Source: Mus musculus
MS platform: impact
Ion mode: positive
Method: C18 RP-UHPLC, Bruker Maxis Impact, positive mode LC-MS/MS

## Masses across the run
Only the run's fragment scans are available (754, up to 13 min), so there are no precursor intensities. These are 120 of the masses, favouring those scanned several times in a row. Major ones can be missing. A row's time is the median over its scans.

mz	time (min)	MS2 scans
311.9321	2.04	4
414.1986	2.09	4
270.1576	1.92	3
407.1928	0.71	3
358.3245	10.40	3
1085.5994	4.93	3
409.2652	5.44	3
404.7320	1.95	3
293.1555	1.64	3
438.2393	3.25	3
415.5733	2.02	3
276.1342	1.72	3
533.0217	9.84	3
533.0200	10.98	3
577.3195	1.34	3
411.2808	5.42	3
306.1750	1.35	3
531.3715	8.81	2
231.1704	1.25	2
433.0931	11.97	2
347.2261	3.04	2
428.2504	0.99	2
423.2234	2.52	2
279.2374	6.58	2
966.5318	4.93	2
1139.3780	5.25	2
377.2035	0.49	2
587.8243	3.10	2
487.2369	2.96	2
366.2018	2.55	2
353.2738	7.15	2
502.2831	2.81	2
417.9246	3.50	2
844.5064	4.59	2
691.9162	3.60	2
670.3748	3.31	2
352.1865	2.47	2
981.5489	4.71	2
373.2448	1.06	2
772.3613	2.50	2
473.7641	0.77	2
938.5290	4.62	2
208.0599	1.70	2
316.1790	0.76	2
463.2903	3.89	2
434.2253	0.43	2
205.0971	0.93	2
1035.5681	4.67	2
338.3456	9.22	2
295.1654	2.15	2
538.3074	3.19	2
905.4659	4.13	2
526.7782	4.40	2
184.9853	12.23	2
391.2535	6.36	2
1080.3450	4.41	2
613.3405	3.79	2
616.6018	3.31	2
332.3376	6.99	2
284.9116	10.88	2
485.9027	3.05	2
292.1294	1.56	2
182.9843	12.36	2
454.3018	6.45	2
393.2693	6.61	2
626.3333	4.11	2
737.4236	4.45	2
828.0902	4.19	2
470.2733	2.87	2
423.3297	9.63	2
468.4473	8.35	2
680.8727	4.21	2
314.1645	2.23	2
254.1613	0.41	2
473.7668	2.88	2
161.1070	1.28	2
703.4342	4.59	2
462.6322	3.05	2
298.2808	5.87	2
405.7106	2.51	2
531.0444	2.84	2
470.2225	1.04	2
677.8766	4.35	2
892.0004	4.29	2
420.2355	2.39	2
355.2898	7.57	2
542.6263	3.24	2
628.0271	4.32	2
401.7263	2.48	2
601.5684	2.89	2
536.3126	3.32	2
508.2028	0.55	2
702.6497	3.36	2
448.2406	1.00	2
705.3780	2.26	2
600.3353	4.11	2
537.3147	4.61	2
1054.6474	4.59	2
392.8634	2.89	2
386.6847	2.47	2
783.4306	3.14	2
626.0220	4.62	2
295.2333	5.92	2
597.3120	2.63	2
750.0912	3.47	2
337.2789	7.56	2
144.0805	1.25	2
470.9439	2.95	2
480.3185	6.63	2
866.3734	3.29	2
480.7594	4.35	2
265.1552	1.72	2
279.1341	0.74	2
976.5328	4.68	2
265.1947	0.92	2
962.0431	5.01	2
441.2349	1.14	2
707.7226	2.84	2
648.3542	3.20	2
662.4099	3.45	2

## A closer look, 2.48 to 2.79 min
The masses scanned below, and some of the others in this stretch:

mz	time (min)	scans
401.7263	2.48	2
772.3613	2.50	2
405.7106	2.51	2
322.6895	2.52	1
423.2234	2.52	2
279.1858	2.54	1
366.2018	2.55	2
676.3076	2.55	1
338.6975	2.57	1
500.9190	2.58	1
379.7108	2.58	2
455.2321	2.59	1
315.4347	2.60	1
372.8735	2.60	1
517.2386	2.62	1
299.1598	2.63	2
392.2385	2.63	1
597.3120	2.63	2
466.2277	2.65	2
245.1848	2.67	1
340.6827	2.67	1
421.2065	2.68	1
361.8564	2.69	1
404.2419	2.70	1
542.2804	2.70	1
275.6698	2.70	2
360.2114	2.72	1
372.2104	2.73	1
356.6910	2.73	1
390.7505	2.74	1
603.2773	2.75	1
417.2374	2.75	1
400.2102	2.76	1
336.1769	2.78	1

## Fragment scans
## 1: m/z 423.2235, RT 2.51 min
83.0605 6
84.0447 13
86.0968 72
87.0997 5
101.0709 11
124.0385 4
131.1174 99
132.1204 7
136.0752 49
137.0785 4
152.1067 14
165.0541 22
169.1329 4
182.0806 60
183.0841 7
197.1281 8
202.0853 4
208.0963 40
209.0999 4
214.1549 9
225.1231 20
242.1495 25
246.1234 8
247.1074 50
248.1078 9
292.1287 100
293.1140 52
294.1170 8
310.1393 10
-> Tentatively Leu-Gln-Tyr, CC(C)CC(N)C(=O)NC(CCC(N)=O)C(=O)NC(Cc1ccc(O)cc1)C(=O)O or a related isomer (C20H30N4O6, [M+H]+). (p = 0.52). Class: Polypeptides.
Fragment ions:
m/z 83.0605 C4H7N2+
m/z 84.0447 C4H6NO+
m/z 86.0968 C5H12N+
m/z 101.0709 C4H9N2O+
m/z 131.1174 C6H15N2O+
m/z 136.0752 C8H10NO+
m/z 152.1067 C9H14NO+
m/z 165.0541 C9H9O3+
m/z 182.0806 C9H12NO3+
m/z 197.1281 C10H17N2O2+
m/z 202.0853 C12H12NO2+
m/z 208.0963 C11H14NO3+
m/z 214.1549 C10H20N3O2+
m/z 225.1231 C11H17N2O3+ (C9H14N2O3 lost)
m/z 242.1495 C11H20N3O3+ (C9H11NO3 lost)
m/z 246.1234 C13H16N3O2+ (C7H15NO4 lost)
m/z 247.1074 C13H15N2O3+ (C7H16N2O3 lost)
m/z 292.1287 C14H18N3O4+ (C6H13NO2 lost)
m/z 293.1140 C14H17N2O5+ (C6H14N2O lost)
m/z 310.1393 C14H20N3O5+ (C6H11NO lost)
Structure candidates for C20H30N4O6 [M+H]+, most likely first:
Leu-Gln-Tyr, CC(C)CC(N)C(=O)NC(CCC(N)=O)C(=O)NC(Cc1ccc(O)cc1)C(=O)O 0.41
Ile-Gln-Tyr, CCC(C)C(N)C(=O)NC(CCC(N)=O)C(=O)NC(Cc1ccc(O)cc1)C(=O)O 0.16
other 0.43

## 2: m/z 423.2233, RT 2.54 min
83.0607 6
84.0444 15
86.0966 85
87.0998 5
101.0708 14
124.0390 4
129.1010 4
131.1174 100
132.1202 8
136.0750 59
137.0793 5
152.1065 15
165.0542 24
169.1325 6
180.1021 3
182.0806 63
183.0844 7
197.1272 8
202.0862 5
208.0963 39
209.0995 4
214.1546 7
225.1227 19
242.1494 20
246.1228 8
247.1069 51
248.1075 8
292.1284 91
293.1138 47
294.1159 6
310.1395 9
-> Tentatively Leu-Gln-Tyr, CC(C)CC(N)C(=O)NC(CCC(N)=O)C(=O)NC(Cc1ccc(O)cc1)C(=O)O or a related isomer (C20H30N4O6, [M+H]+). (p = 0.52). Class: Polypeptides.
Fragment ions:
m/z 83.0607 C4H7N2+
m/z 84.0444 C4H6NO+
m/z 86.0966 C5H12N+
m/z 101.0708 C4H9N2O+
m/z 124.0390 C6H6NO2+
m/z 131.1174 C6H15N2O+
m/z 136.0750 C8H10NO+
m/z 152.1065 C9H14NO+
m/z 165.0542 C9H9O3+
m/z 169.1325 C9H17N2O+
m/z 182.0806 C9H12NO3+
m/z 202.0862 C12H12NO2+
m/z 208.0963 C11H14NO3+
m/z 214.1546 C10H20N3O2+
m/z 225.1227 C11H17N2O3+ (C9H14N2O3 lost)
m/z 242.1494 C11H20N3O3+ (C9H11NO3 lost)
m/z 246.1228 C13H16N3O2+ (C7H15NO4 lost)
m/z 247.1069 C13H15N2O3+ (C7H16N2O3 lost)
m/z 292.1284 C14H18N3O4+ (C6H13NO2 lost)
m/z 293.1138 C14H17N2O5+ (C6H14N2O lost)
m/z 310.1395 C14H20N3O5+ (C6H11NO lost)
Structure candidates for C20H30N4O6 [M+H]+, most likely first:
Leu-Gln-Tyr, CC(C)CC(N)C(=O)NC(CCC(N)=O)C(=O)NC(Cc1ccc(O)cc1)C(=O)O 0.41
Ile-Gln-Tyr, CCC(C)C(N)C(=O)NC(CCC(N)=O)C(=O)NC(Cc1ccc(O)cc1)C(=O)O 0.16
other 0.43

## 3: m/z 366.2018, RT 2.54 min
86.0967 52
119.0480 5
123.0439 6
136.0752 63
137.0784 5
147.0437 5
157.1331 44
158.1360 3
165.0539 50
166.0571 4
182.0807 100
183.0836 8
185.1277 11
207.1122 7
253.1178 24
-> Ion C18H28N3O5+, likely [M+H]+ of C18H27N3O5; structure open. (p = 1.00). Class: Polypeptides.
Fragment ions:
m/z 86.0967 C5H12N+
m/z 123.0439 C7H7O2+
m/z 136.0752 C8H10NO+
m/z 147.0437 C9H7O2+
m/z 157.1331 C8H17N2O+
m/z 165.0539 C9H9O3+
m/z 182.0807 C9H12NO3+ (C9H16N2O2 lost)
m/z 185.1277 C9H17N2O2+ (C9H11NO3 lost)
m/z 207.1122 C11H15N2O2+ (C7H13NO3 lost)
m/z 253.1178 C12H17N2O4+ (C6H11NO lost)
Structure candidates for C18H27N3O5 [M+H]+, most likely first:
Ile-Ala-Tyr, CCC(C)C(N)C(=O)NC(C)C(=O)NC(Cc1ccc(O)cc1)C(=O)O 0.07
Leu-Ala-Tyr, CC(C)CC(N)C(=O)NC(C)C(=O)NC(Cc1ccc(O)cc1)C(=O)O 0.06
other 0.87

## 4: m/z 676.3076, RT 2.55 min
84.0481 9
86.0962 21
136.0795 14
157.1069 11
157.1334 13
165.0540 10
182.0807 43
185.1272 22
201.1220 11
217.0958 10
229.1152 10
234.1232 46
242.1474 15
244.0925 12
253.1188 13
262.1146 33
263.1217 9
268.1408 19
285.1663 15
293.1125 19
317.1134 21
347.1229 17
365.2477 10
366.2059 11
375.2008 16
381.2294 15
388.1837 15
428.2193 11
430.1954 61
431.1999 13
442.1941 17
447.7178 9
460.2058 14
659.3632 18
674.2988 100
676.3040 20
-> Fragments with one fitting formula: 157.1334 C8H17N2O+, 86.0962 C5H12N+. Commonly read as 86.0962 (leucine or isoleucine immonium), though other structures fit. No formula scored well. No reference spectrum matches.

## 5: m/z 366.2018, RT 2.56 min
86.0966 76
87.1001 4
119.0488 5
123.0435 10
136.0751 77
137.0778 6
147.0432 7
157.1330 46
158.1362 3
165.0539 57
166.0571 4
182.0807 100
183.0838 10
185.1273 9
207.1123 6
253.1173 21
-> Ion C18H28N3O5+, likely [M+H]+ of C18H27N3O5; structure open. (p = 1.00). Class: Polypeptides.
Fragment ions:
m/z 86.0966 C5H12N+
m/z 119.0488 C8H7O+
m/z 123.0435 C7H7O2+
m/z 136.0751 C8H10NO+
m/z 147.0432 C9H7O2+
m/z 157.1330 C8H17N2O+
m/z 165.0539 C9H9O3+
m/z 182.0807 C9H12NO3+ (C9H16N2O2 lost)
m/z 185.1273 C9H17N2O2+ (C9H11NO3 lost)
m/z 207.1123 C11H15N2O2+ (C7H13NO3 lost)
m/z 253.1173 C12H17N2O4+ (C6H11NO lost)
Structure candidates for C18H27N3O5 [M+H]+, most likely first:
Ile-Ala-Tyr, CCC(C)C(N)C(=O)NC(C)C(=O)NC(Cc1ccc(O)cc1)C(=O)O 0.07
Leu-Ala-Tyr, CC(C)CC(N)C(=O)NC(C)C(=O)NC(Cc1ccc(O)cc1)C(=O)O 0.06
other 0.87

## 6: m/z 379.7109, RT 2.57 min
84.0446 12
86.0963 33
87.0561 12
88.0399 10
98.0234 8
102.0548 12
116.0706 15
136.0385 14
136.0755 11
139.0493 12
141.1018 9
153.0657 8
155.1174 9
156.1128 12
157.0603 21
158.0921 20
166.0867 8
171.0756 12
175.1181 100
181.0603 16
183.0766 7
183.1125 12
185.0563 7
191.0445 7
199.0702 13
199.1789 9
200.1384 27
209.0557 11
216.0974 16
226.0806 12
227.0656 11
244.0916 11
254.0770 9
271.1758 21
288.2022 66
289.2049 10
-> Fragments with one fitting formula: 171.0756 C7H11N2O3+, 166.0867 C9H12NO2+, 158.0921 C6H12N3O2+, 157.0603 C6H9N2O3+, 156.1128 C7H14N3O+, 153.0657 C7H9N2O2+, 139.0493 C6H7N2O2+, 136.0755 C8H10NO+, 116.0706 C5H10NO2+, 102.0548 C4H8NO2+, 98.0234 C4H4NO2+, 88.0399 C3H6NO2+, 86.0963 C5H12N+, 84.0446 C4H6NO+. Commonly read as 86.0963 (leucine or isoleucine immonium), though other structures fit. No formula scored well. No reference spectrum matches.

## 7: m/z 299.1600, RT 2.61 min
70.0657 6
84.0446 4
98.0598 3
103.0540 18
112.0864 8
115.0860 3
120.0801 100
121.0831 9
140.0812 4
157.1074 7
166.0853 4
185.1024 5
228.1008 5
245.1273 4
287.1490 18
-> Fragments with one fitting formula: 157.1074 C6H13N4O+, 120.0801 C8H10N+, 112.0864 C5H10N3+, 103.0540 C8H7+, 70.0657 C4H8N+. Commonly read as 120.0801 (phenylalanine immonium), though other structures fit. Tentative formulas, best first: C14H23N2O5+ 0.29. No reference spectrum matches.

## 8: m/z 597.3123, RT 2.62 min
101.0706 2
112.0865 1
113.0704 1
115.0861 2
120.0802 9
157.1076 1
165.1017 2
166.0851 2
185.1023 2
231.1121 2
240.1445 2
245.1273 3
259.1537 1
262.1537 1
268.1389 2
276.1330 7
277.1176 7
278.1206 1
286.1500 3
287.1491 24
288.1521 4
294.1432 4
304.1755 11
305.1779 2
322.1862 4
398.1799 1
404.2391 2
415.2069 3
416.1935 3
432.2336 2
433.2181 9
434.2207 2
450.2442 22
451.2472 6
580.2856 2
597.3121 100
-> Ion C29H41N8O6+, likely [M+H]+ of C29H40N8O6; structure open. (p = 0.84). Class: Polypeptides. A better scan would help confirm this.
Fragment ions:
m/z 101.0706 C4H9N2O+
m/z 112.0865 C5H10N3+
m/z 113.0704 C5H9N2O+
m/z 115.0861 C5H11N2O+
m/z 120.0802 C8H10N+
m/z 157.1076 C6H13N4O+
m/z 165.1017 C9H13N2O+
m/z 185.1023 C7H13N4O2+
m/z 231.1121 C13H15N2O2+
m/z 245.1273 C14H17N2O2+
m/z 259.1537 C13H23O5+
m/z 276.1330 C14H18N3O3+
m/z 277.1176 C14H17N2O4+
m/z 286.1500 C11H20N5O4+
m/z 322.1862 C15H24N5O3+
m/z 404.2391 C19H30N7O3+ (C10H11NO3 lost)
m/z 415.2069 C20H27N6O4+ (C9H14N2O2 lost)
m/z 416.1935 C20H26N5O5+ (C9H15N3O lost)
m/z 432.2336 C20H30N7O4+ (C9H11NO2 lost)
m/z 433.2181 C20H29N6O5+ (C9H12N2O lost)
m/z 450.2442 C20H32N7O5+ (C9H9NO lost)
m/z 580.2856 C29H38N7O6+ (NH3 lost)
m/z 597.3121 precursor
Structure candidates for C29H40N8O6 [M+H]+, most likely first:
N=C(N)NCCCC(NC(=O)C(N)Cc1ccccc1)C(=O)NC(CCC(N)=O)C(=O)NC(Cc1ccccc1)C(=O)O (in silico) 0.19
other 0.81

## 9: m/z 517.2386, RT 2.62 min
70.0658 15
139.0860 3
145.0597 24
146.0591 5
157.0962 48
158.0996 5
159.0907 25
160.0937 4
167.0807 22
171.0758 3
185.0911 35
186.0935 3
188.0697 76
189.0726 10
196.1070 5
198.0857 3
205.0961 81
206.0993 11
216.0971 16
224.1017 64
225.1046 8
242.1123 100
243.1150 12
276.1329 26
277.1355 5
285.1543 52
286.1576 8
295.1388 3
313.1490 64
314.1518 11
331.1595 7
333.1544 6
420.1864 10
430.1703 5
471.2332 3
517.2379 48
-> Ion C24H33N6O7+, likely [M+H]+ of C24H32N6O7; structure open. (p = 0.98). Class: Polypeptides.
Fragment ions:
m/z 70.0658 C4H8N+
m/z 145.0597 C5H9N2O3+
m/z 146.0591 C9H8NO+
m/z 157.0962 C7H13N2O2+
m/z 159.0907 C10H11N2+
m/z 167.0807 C8H11N2O2+
m/z 185.0911 C8H13N2O3+
m/z 188.0697 C11H10NO2+
m/z 196.1070 C9H14N3O2+
m/z 205.0961 C11H13N2O2+
m/z 216.0971 C8H14N3O4+
m/z 285.1543 C12H21N4O4+
m/z 313.1490 C13H21N4O5+
m/z 331.1595 C13H23N4O6+ (C11H10N2O lost)
m/z 333.1544 C16H21N4O4+ (C8H12N2O3 lost)
m/z 420.1864 C19H26N5O6+ (C5H7NO lost)
m/z 430.1703 C20H24N5O6+ (C4H9NO lost)
m/z 517.2379 precursor
Structure candidates for C24H32N6O7 [M+H]+, most likely first:
CC(NC(=O)CNC(=O)C(CO)NC(=O)C1CCCN1)C(=O)NC(Cc1c[nH]c2ccccc12)C(=O)O (in silico) 0.23
other 0.77

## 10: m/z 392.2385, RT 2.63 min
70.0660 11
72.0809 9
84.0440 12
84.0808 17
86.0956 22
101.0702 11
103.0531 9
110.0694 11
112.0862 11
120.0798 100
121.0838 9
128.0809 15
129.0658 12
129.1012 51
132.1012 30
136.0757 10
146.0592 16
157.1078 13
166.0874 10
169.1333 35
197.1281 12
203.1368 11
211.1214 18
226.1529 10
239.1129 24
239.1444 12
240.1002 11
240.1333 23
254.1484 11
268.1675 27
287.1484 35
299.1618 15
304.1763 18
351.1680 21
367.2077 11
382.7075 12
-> Fragments with one fitting formula: 157.1078 C6H13N4O+, 136.0757 C8H10NO+, 129.0658 C5H9N2O2+, 128.0809 C5H10N3O+, 120.0798 C8H10N+, 112.0862 C5H10N3+, 101.0702 C4H9N2O+, 86.0956 C5H12N+, 84.0808 C5H10N+, 84.0440 C4H6NO+, 72.0809 C4H10N+. Commonly read as 120.0798 (phenylalanine immonium), 86.0956 (leucine or isoleucine immonium), 84.0808 (lysine or pipecolate immonium), though other structures fit. No formula scored well. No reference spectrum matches.

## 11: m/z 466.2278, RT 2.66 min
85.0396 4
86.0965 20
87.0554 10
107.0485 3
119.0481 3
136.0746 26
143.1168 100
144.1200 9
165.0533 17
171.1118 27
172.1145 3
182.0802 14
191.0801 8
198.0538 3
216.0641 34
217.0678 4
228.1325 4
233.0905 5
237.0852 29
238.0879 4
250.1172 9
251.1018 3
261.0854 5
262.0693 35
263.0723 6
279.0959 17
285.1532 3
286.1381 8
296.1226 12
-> Ion C21H32N5O7+, likely [M+H]+ of C21H31N5O7; structure open. (p = 0.92). Class: Polypeptides.
Fragment ions:
m/z 86.0965 C5H12N+
m/z 87.0554 C3H7N2O+
m/z 136.0746 C6H8N4+•
m/z 165.0533 C7H7N3O2+•
m/z 171.1118 C8H15N2O2+
m/z 182.0802 C9H12NO3+
m/z 216.0641 C10H8N4O2+•
m/z 250.1172 C12H16N3O3+
m/z 262.0693 C11H10N4O4+•
m/z 286.1381 C12H20N3O5+ (C9H12N2O2 lost)
m/z 296.1226 C13H18N3O5+ (C8H14N2O2 lost)
Structure candidates for C21H31N5O7 [M+H]+, most likely first:
CC(C)CC(NC(=O)CN)C(=O)NC(CC(N)=O)C(=O)NC(Cc1ccc(O)cc1)C(=O)O (in silico) 0.17
CCC(C)C(NC(=O)CN)C(=O)NC(CC(N)=O)C(=O)NC(Cc1ccc(O)cc1)C(=O)O (in silico) 0.03
other 0.80

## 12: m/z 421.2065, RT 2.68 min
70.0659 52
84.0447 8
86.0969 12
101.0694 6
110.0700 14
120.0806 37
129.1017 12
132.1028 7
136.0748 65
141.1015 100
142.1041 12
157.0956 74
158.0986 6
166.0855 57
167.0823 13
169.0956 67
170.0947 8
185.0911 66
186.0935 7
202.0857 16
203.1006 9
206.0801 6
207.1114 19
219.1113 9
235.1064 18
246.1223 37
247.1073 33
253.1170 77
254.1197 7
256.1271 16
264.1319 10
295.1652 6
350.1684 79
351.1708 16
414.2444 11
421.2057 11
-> Ion C20H29N4O6+, likely [M+H]+ of C20H28N4O6; structure open. (p = 0.94).
Fragment ions:
m/z 70.0659 C4H8N+
m/z 84.0447 C4H6NO+
m/z 86.0969 C5H12N+
m/z 120.0806 C8H10N+
m/z 129.1017 C6H13N2O+
m/z 136.0748 C8H10NO+
m/z 141.1015 C7H13N2O+
m/z 166.0855 C9H12NO2+
m/z 167.0823 C8H11N2O2+
m/z 185.0911 C8H13N2O3+
m/z 202.0857 C12H12NO2+
m/z 206.0801 C11H12NO3+
m/z 235.1064 C12H15N2O3+ (C8H14N2O3 lost)
m/z 246.1223 C13H16N3O2+ (C7H13NO4 lost)
m/z 247.1073 C13H15N2O3+ (C7H14N2O3 lost)
m/z 253.1170 C12H17N2O4+ (C8H12N2O2 lost)
m/z 295.1652 C15H23N2O4+ (C5H6N2O2 lost)
m/z 421.2057 precursor
Structure candidates for C20H28N4O6 [M+H]+, most likely first:
CC(N)C(=O)N1CCCC1C(=O)NC(CO)C(=O)NC(Cc1ccccc1)C(=O)O (in silico) 0.22
other 0.78

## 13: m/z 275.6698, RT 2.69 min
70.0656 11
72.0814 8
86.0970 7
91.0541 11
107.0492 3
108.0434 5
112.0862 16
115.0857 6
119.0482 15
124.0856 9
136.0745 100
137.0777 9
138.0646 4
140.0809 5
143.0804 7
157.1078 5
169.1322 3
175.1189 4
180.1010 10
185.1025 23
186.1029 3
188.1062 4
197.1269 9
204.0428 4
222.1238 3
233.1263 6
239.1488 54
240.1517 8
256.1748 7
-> Fragments with one fitting formula: 72.0814 C4H10N+, 70.0656 C4H8N+. No formula scored well. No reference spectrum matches.

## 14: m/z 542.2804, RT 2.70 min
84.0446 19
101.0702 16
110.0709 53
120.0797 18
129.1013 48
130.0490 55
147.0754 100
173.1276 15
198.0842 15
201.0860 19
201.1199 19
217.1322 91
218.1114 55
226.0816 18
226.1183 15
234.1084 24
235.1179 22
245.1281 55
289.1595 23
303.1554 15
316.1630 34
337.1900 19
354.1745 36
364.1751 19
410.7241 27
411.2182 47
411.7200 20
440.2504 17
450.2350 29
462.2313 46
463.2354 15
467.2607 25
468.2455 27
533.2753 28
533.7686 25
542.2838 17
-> Fragments with one fitting formula: 130.0490 C5H8NO3+, 110.0709 C5H8N3+, 101.0702 C4H9N2O+, 84.0446 C4H6NO+. Commonly read as 110.0709 (histidine immonium), 84.0446 (glutamate or glutamine fragment), though other structures fit. No formula scored well. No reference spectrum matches.

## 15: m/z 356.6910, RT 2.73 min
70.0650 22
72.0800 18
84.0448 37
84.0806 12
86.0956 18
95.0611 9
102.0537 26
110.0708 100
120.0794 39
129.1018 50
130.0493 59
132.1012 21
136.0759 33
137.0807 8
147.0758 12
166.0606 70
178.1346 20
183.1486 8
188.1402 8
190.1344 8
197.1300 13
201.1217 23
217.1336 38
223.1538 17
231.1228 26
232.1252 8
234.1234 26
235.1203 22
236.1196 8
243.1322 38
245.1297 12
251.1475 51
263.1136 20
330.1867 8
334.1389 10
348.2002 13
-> Fragments with one fitting formula: 147.0758 C5H11N2O3+, 136.0759 C8H10NO+, 130.0493 C5H8NO3+, 110.0708 C5H8N3+, 95.0611 C5H7N2+, 86.0956 C5H12N+, 84.0806 C5H10N+, 84.0448 C4H6NO+, 72.0800 C4H10N+, 70.0650 C4H8N+. Commonly read as 136.0759 (tyrosine immonium), 110.0708 (histidine immonium), 86.0956 (leucine or isoleucine immonium), though other structures fit. No formula scored well. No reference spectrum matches.

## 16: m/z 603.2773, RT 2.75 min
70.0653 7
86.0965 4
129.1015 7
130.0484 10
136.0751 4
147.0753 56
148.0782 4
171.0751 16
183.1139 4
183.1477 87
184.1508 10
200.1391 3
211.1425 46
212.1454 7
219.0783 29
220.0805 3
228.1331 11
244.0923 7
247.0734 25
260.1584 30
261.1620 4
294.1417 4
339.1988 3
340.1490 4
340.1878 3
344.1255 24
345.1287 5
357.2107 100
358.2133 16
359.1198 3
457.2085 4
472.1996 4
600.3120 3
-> Ion C25H43N6O9S+, likely [M+H]+ of C25H42N6O9S; structure open. (p = 0.97). Class: Polypeptides.
Fragment ions:
m/z 70.0653 C4H8N+
m/z 86.0965 C5H12N+
m/z 129.1015 C6H13N2O+
m/z 136.0751 C8H10NO+
m/z 171.0751 C5H9N5O2+•
m/z 211.1425 C9H17N5O+•
m/z 244.0923 C9H14N3O5+
Structure candidates for C25H42N6O9S [M+H]+, most likely first:
CSCCC(NC(=O)C(N)CC(=O)O)C(=O)N1CCCC1C(=O)NC(CC(C)C)C(=O)NC(CCC(N)=O)C(=O)O (in silico) 0.07
CCC(C)C(NC(=O)C1CCCN1C(=O)C(CCSC)NC(=O)C(N)CC(=O)O)C(=O)NC(CCC(N)=O)C(=O)O (in silico) 0.04
other 0.89

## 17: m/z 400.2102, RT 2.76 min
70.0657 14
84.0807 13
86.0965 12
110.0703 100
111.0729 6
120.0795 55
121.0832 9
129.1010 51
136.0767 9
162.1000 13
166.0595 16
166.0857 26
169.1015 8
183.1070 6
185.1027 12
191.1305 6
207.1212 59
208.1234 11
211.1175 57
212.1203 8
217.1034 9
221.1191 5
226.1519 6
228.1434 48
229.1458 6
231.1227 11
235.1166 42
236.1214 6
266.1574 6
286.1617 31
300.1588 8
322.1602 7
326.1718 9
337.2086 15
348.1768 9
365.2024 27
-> Fragments with one fitting formula: 169.1015 C13H13+, 86.0965 C5H12N+, 84.0807 C5H10N+, 70.0657 C4H8N+. No formula scored well. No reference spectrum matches.

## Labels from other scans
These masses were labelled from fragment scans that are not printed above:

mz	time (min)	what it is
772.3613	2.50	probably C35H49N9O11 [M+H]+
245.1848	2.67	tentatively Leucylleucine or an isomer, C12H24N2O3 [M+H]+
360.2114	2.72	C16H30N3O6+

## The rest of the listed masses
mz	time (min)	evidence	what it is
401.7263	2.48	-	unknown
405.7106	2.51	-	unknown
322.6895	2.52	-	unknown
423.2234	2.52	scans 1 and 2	tentatively Leu-Gln-Tyr or an isomer, C20H30N4O6 [M+H]+
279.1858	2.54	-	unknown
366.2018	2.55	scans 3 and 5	probably C18H27N3O5 [M+H]+
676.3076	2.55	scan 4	unknown
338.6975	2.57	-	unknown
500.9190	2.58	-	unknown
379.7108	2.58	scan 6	unknown
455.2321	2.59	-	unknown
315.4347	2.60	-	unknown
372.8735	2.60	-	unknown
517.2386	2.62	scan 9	probably C24H32N6O7 [M+H]+
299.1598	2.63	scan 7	unknown
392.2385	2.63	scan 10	unknown
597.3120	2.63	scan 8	probably C29H40N8O6 [M+H]+
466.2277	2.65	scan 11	probably C21H31N5O7 [M+H]+
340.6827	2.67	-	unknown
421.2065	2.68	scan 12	probably C20H28N4O6 [M+H]+
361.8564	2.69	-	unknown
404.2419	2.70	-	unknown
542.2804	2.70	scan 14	unknown
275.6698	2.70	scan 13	unknown
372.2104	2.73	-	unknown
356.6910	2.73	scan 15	unknown
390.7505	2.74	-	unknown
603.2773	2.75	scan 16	probably C25H42N6O9S [M+H]+
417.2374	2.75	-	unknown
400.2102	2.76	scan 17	unknown
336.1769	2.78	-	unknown